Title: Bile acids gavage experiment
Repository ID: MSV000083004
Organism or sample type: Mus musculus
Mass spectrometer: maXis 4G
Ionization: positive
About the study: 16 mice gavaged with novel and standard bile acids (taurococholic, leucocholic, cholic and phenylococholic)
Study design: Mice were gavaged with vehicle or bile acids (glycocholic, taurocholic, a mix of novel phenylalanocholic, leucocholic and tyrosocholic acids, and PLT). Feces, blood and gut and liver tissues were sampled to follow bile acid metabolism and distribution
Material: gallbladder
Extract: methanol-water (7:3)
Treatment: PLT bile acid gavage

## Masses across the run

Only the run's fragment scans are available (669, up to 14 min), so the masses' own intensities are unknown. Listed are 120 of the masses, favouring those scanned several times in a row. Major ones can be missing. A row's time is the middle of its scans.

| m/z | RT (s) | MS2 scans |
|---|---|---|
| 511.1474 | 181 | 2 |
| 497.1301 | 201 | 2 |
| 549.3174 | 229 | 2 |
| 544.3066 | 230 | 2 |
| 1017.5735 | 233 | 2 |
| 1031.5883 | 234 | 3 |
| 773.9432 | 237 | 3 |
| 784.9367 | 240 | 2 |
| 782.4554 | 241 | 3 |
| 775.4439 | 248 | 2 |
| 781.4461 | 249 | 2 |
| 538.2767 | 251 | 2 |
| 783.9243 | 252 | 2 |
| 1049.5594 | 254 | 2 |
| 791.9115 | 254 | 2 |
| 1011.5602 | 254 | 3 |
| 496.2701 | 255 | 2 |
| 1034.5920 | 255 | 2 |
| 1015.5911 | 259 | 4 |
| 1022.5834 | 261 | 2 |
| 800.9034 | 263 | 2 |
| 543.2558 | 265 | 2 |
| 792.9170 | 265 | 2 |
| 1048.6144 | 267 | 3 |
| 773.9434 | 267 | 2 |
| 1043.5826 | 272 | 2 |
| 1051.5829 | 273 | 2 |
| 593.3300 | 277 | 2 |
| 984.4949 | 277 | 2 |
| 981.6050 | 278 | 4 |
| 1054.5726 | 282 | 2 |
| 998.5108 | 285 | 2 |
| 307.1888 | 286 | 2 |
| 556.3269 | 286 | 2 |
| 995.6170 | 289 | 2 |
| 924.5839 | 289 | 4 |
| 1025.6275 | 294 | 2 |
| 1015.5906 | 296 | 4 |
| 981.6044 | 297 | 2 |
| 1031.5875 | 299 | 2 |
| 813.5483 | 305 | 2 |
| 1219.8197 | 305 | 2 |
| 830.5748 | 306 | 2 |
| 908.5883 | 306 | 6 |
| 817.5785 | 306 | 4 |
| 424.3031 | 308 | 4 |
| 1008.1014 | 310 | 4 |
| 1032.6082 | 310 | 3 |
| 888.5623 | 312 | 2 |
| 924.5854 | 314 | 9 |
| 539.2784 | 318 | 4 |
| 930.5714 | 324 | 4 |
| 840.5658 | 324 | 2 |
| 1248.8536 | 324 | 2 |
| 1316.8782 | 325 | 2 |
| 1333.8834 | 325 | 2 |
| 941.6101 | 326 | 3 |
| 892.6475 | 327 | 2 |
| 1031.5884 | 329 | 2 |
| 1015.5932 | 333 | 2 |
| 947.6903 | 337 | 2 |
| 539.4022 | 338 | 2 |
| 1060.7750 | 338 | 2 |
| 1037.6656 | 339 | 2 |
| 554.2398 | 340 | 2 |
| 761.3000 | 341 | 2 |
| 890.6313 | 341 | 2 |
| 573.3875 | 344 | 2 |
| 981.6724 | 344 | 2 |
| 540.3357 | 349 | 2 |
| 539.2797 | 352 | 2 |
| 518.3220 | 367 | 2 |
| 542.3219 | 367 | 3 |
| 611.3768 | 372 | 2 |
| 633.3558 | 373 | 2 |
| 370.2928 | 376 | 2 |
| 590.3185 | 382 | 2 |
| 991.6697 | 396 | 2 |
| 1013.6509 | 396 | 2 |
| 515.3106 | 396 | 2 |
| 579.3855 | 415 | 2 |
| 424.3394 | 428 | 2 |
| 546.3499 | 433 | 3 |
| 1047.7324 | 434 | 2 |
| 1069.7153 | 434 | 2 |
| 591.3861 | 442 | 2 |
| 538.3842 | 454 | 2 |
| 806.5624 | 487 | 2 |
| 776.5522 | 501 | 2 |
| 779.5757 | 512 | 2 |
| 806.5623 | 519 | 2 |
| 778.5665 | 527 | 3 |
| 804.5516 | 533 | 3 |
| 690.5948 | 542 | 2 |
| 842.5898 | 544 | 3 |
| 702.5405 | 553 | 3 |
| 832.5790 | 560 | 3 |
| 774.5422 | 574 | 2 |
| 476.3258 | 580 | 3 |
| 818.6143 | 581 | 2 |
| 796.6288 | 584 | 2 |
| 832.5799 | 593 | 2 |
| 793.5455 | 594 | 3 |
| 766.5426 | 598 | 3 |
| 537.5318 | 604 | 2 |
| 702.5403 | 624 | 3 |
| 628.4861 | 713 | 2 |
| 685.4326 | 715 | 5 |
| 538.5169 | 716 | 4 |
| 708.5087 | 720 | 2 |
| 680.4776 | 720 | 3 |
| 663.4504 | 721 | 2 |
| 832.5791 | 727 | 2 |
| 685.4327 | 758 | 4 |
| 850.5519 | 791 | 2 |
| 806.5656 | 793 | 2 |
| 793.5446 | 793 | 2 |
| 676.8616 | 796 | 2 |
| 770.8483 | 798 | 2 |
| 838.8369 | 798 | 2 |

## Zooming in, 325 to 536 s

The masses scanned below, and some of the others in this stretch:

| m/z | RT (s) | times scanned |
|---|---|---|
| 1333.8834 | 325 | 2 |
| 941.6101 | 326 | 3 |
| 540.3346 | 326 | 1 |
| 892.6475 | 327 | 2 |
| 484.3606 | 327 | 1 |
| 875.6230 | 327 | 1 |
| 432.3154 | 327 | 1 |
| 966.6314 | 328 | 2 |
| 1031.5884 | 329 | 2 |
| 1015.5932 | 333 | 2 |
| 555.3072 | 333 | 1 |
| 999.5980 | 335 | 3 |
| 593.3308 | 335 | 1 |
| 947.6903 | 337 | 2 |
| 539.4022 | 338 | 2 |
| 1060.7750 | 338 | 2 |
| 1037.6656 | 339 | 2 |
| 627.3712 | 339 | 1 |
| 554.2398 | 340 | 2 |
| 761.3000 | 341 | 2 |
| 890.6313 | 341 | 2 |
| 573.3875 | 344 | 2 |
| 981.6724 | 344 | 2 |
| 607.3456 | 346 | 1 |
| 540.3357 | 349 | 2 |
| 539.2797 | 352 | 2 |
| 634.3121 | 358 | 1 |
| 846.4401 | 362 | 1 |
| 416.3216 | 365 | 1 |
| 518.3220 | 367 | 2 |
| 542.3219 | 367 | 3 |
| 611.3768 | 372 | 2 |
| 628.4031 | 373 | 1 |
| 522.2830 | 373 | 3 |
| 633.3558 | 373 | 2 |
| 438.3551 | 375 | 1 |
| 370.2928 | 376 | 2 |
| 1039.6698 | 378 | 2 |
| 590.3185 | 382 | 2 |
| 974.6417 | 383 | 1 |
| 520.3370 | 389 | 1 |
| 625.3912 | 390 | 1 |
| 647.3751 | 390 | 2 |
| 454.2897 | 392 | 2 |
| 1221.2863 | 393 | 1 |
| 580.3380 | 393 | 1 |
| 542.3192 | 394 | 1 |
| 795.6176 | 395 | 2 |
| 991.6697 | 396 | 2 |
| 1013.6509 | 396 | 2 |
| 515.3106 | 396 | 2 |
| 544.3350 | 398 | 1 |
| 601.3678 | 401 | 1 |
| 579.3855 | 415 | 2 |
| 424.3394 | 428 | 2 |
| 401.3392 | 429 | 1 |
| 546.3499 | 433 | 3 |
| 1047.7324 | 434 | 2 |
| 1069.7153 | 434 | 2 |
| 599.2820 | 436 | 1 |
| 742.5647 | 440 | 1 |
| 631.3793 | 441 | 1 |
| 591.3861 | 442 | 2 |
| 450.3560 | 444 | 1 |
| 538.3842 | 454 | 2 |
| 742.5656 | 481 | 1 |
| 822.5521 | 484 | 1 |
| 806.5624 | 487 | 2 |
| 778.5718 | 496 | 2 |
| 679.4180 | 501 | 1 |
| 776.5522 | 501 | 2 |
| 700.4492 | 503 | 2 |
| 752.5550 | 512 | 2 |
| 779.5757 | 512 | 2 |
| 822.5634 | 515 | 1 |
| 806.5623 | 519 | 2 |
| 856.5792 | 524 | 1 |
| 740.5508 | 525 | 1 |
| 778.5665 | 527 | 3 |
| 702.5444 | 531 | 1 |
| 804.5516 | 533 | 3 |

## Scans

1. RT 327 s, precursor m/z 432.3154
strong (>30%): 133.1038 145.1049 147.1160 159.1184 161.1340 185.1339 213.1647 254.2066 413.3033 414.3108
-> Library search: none. No confident formula.

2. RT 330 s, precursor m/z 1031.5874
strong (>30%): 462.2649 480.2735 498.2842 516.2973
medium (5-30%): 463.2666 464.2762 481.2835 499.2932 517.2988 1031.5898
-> Ion formula C52H91N2O14S2+; adduct and structure open.
Peak formulas, by exact mass:
- 462.2649 C29H36NO4+
- 481.2835 C23H45O8S+
- 1031.5898 precursor

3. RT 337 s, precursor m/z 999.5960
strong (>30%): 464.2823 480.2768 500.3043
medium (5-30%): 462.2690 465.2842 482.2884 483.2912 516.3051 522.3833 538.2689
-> Ion formula C52H91N2O12S2+; adduct and structure open.
Peak formulas, by exact mass:
- 482.2884 C33H40NS+

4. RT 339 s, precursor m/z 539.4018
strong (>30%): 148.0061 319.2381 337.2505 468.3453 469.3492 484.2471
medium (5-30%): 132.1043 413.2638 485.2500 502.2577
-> Ion formula C30H55N2O6+; adduct and structure open. This ion alone may not settle the call.
Peak formulas, by exact mass:
- 319.2381 C19H31N2O2+
- 337.2505 C19H33N2O3+
- 413.2638 C21H37N2O6+
- 468.3453 C27H48O6+•

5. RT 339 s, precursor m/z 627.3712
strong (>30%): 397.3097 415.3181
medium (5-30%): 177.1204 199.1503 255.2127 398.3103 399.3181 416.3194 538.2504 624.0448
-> Ion formula C33H55O11+; adduct and structure open.

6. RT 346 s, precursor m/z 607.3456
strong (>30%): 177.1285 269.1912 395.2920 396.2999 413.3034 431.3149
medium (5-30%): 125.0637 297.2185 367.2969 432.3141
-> Ion formula C33H51O10+; adduct and structure open.

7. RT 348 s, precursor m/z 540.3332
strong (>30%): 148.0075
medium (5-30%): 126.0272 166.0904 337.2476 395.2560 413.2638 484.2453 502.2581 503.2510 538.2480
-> Tentative composition C29H50NO6S+. This spectrum alone may not be enough to confirm it.
Peak formulas, by exact mass:
- 148.0075 C4H6NO3S+
- 166.0904 C6H16NO2S+

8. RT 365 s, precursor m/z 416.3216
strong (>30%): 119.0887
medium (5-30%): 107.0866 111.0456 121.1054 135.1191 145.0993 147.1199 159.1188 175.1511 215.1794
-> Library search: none. No confident formula.

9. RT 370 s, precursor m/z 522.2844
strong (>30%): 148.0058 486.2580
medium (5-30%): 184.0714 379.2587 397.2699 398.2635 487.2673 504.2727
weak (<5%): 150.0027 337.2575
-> Ion formula C26H45NNaO6S+; adduct and structure open.
Peak formulas, by exact mass:
- 148.0058 C4H6NO3S+
- 150.0027 C3H4NO6+
- 337.2575 C21H37OS+
Candidates for C26H45NO6S [M+Na]+, with the chance of each:
- Taurodeoxycholic acid, CC(CCC(=O)NCCS(=O)(=O)O)C1CCC2C3CCC4CC(O)CCC4(C)C3CC(O)C12C 0.07
- Taurochenodeoxycholic acid, CC(CCC(=O)NCCS(=O)(=O)O)C1CCC2C3C(O)CC4CC(O)CCC4(C)C3CCC12C 0.04
- CC(CCC(=O)NCCS(=O)(=O)O)C1CCC2C1C(C)CC1C2C(O)CC2CC(O)CCC21C 0.04
- something else 0.85

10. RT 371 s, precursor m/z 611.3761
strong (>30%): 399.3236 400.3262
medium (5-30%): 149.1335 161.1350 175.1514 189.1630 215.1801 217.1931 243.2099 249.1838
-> Tentative composition C33H55O10+. This ion alone may not settle the call.

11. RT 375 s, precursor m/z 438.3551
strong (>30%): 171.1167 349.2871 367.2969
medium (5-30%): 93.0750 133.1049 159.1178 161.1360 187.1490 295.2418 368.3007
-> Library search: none. No confident formula. Low-mass fragments fit 171.1167 C13H15+, 159.1178 C12H15+.

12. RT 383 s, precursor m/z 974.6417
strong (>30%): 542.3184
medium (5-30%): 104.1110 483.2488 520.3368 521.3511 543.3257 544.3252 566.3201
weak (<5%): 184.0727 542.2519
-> Tentative composition C48H98NO14P2+. This ion alone may not settle the call.

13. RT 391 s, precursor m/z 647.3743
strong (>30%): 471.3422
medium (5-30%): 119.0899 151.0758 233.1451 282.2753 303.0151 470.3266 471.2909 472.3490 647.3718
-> Ion formula C34H56NaO10+; adduct and structure open. A better scan would help confirm this.

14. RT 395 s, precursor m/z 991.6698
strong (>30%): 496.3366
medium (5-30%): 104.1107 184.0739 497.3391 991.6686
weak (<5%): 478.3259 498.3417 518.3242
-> Ion formula C48H101N2O14P2+; adduct and structure open.
Peak formulas, by exact mass:
- 184.0739 C5H15NO4P+
- 991.6686 precursor

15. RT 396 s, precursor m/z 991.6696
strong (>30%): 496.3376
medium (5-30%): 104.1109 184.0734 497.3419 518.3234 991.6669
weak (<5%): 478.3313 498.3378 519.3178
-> Ion formula C48H101N2O14P2+; adduct and structure open.
Peak formulas, by exact mass:
- 184.0734 C5H15NO4P+
- 991.6669 precursor

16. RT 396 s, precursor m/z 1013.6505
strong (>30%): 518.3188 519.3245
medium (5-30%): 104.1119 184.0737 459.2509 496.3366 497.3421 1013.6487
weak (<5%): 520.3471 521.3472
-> Ion formula C48H100N2NaO14P2+; adduct and structure open.

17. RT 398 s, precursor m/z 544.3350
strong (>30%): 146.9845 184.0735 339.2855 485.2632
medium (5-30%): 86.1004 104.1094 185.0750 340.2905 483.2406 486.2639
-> Ion formula C26H52NNaO7P+; adduct and structure open.
Peak formulas, by exact mass:
- 146.9845 C4H4O4P+
- 485.2632 C23H43NaO7P+ loss of C3H9N

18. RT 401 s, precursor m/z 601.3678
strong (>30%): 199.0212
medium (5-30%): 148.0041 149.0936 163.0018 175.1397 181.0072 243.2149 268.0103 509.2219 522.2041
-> Tentative composition C33H54NaO8+.
Peak formulas, by exact mass:
- 149.0936 C8H14NaO+
- 199.0212 C6H8NaO6+

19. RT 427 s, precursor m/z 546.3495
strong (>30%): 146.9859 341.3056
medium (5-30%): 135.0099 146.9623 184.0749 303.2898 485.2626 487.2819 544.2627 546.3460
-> Ion formula C26H54NNaO7P+; adduct and structure open.

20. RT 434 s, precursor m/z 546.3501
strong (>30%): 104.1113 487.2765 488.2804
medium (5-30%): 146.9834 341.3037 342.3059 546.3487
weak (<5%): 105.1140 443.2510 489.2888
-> Ion formula C26H54NNaO7P+; adduct and structure open. A better scan would help confirm this.

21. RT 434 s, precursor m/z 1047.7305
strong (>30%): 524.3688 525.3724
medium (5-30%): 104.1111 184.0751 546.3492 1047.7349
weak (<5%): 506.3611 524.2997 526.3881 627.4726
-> Ion formula C52H109N2O14P2+; adduct and structure open. Much of the strong signal is not assigned to this ion.

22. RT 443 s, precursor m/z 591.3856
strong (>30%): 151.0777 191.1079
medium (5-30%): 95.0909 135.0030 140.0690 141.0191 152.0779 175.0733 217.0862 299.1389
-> Ion formula C34H55O8+; adduct and structure open. A better scan would help confirm this. Much of the strong signal is not assigned to this ion.

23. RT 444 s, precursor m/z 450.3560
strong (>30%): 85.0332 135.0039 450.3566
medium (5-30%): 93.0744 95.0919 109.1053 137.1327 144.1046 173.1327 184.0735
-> Tentative composition C27H48NO4+. Much of the strong signal is not assigned to this ion.

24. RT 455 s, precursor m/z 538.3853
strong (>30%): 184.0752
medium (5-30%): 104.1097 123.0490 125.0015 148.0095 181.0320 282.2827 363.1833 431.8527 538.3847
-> Tentatively the lipid LPC 19:0 (C27H56NO7P, [M+H]+). A better scan would help confirm this.
Peak formulas, by exact mass:
- 184.0752 C12H10NO+
- 538.3847 precursor

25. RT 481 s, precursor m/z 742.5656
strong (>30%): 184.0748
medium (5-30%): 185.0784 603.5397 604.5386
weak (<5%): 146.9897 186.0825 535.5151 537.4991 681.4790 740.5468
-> Tentative composition C40H82NNaO7P+. This ion alone may not settle the call.

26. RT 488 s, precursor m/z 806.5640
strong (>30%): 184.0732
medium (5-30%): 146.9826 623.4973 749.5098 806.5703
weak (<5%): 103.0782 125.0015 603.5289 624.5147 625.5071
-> Likely formula C46H80NO8P ([M+H]+, ion C46H81NO8P+).
Peak formulas, by exact mass:
- 184.0732 C5H15NO4P+
- 806.5703 precursor

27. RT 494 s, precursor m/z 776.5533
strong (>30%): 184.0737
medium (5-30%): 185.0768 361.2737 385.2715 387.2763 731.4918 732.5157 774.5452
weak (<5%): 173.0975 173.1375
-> Tentative composition C45H79NO7P+. Likely class: Glycerophospholipids.
Peak formulas, by exact mass:
- 184.0737 C5H15NO4P+
- 361.2737 C23H37O3+
- 385.2715 C18H42O6P+

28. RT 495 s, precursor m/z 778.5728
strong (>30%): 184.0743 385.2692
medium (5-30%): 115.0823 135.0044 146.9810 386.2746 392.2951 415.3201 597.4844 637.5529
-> Tentative composition C45H81NO7P+. A better scan would help confirm this.
Peak formulas, by exact mass:
- 184.0743 C5H15NO4P+
- 392.2951 C27H38NO+
- 415.3201 C27H43O3+
- 597.4844 C32H70O7P+

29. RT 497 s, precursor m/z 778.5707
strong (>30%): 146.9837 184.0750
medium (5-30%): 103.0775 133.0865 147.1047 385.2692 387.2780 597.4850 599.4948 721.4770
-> Tentative composition C45H81NO7P+.

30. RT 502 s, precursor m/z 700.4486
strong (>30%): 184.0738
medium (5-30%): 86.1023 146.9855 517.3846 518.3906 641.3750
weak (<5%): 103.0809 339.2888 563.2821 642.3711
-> Ion formula C35H68NNaO9P+; adduct and structure open. Likely class: Glycerophospholipids. A better scan would help confirm this.

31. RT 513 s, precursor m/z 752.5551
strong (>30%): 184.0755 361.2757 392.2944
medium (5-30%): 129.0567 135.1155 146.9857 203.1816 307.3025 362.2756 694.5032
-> Likely formula C43H78NO7P ([M+H]+, ion C43H79NO7P+).
Peak formulas, by exact mass:
- 129.0567 C9H7N+•
- 184.0755 C12H10NO+
- 361.2757 C23H37O3+

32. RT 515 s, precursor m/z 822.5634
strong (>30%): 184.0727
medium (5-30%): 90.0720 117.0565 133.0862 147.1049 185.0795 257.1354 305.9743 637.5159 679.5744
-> Tentatively the lipid PC 38:6;O (C46H80NO9P, [M+H]+). A better scan would help confirm this.
Peak formulas, by exact mass:
- 147.1049 C10H13N+•
- 184.0727 C5H15NO4P+
- 637.5159 C35H74O7P+

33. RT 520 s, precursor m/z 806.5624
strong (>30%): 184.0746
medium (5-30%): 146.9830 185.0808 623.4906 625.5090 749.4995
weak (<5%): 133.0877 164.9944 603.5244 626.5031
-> Likely formula C46H80NO8P ([M+H]+, ion C46H81NO8P+).
Peak formulas, by exact mass:
- 184.0746 C5H15NO4P+

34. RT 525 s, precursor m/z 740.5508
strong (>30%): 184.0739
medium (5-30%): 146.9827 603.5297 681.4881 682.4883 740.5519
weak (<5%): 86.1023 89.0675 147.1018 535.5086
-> Ion formula C40H80NNaO7P+; adduct and structure open.
Peak formulas, by exact mass:
- 146.9827 C2H5NaO4P+
- 740.5519 precursor

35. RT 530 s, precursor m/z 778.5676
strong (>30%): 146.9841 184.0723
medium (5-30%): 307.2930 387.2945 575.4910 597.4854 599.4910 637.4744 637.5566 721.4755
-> Tentative composition C45H81NO7P+.

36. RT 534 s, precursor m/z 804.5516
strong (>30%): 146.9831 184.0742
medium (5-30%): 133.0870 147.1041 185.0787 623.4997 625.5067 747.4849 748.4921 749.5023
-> Likely formula C46H78NO8P ([M+H]+, ion C46H79NO8P+). A better scan would help confirm this.
Peak formulas, by exact mass:
- 184.0742 C5H15NO4P+
- 623.4997 C34H72O7P+
- 747.4849 C42H70NO8P+•
- 748.4921 C42H71NO8P+ loss of C4H8
- 749.5023 C42H72NO8P+•

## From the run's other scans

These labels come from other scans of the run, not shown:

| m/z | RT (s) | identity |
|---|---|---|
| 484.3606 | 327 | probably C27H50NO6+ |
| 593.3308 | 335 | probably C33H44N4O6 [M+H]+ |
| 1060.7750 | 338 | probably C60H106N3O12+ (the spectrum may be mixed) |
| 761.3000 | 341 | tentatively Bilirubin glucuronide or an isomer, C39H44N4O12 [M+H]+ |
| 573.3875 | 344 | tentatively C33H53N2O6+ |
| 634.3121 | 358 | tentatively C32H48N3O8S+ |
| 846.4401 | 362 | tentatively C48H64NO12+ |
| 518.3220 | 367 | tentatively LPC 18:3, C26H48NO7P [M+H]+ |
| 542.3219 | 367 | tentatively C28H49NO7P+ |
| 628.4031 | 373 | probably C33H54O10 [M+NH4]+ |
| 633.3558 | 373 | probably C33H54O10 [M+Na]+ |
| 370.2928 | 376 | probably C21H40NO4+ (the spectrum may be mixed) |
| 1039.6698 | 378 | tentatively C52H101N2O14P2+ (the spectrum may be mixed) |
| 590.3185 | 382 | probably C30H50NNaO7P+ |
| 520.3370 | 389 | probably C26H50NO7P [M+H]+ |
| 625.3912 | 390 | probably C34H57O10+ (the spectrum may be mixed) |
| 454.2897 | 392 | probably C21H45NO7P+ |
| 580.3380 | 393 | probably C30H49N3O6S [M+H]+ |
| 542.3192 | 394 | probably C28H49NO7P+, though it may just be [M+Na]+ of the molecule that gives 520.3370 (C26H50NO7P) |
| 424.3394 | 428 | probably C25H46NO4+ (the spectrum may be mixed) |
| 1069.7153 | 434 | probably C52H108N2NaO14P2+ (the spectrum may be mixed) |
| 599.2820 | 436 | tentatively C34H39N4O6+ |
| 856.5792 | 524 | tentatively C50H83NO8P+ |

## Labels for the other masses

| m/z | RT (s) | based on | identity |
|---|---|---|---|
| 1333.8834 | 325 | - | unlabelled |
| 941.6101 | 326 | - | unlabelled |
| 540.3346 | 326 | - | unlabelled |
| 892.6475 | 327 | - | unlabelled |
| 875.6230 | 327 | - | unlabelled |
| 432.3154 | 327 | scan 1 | unlabelled |
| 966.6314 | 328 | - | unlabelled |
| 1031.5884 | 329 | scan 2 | C52H91N2O14S2+ |
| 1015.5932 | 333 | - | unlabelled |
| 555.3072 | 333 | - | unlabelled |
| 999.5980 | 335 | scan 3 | C52H91N2O12S2+ |
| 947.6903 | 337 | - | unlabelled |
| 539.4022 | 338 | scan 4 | probably C30H55N2O6+ |
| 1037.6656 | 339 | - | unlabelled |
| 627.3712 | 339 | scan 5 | probably C33H55O11+ |
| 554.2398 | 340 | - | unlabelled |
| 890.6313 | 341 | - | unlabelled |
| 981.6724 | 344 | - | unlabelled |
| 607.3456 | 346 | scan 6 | probably C33H51O10+ |
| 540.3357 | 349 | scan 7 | tentatively C29H50NO6S+ |
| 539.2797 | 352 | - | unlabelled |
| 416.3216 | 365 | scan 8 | unlabelled |
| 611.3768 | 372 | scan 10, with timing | probably [M+H]+ of the molecule that gives 628.4031 (C33H54O10) |
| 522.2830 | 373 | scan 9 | C26H45NNaO6S+ |
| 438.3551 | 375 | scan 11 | unlabelled |
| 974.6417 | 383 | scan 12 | tentatively C48H98NO14P2+ |
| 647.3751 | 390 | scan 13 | probably C34H56NaO10+ |
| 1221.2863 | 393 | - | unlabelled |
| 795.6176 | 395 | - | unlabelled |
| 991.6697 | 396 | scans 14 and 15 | C48H101N2O14P2+ |
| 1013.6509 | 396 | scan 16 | C48H100N2NaO14P2+ |
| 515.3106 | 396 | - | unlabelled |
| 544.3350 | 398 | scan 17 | C26H52NNaO7P+ |
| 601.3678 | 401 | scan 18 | tentatively C33H54NaO8+ |
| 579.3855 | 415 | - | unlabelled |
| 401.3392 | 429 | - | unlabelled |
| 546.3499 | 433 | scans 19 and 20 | probably C26H54NNaO7P+ |
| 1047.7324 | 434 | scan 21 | probably C52H109N2O14P2+ (the spectrum may be mixed) |
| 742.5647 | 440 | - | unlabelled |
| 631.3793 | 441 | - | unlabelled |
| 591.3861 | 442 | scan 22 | probably C34H55O8+ (the spectrum may be mixed) |
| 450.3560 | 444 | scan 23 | tentatively C27H48NO4+ (the spectrum may be mixed) |
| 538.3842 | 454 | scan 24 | tentatively LPC 19:0, C27H56NO7P [M+H]+ |
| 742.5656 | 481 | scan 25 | tentatively C40H82NNaO7P+ |
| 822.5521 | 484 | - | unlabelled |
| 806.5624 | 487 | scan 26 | probably C46H80NO8P [M+H]+ |
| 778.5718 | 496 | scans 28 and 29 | tentatively C45H81NO7P+ |
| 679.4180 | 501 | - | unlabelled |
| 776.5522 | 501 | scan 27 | tentatively C45H79NO7P+ |
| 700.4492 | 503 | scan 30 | probably C35H68NNaO9P+ |
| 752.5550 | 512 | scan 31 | probably C43H78NO7P [M+H]+ |
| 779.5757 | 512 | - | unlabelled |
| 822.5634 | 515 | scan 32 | tentatively PC 38:6;O, C46H80NO9P [M+H]+ |
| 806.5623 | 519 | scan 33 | probably C46H80NO8P [M+H]+ |
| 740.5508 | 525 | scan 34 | C40H80NNaO7P+ |
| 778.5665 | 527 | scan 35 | tentatively C45H81NO7P+ |
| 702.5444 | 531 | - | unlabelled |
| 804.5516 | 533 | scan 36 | probably C46H78NO8P [M+H]+ |

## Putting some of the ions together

- At 373 s, 2 masses probably come from one molecule, C33H54O10: 628.4031 [M+NH4]+ and 611.3768 [M+H]+.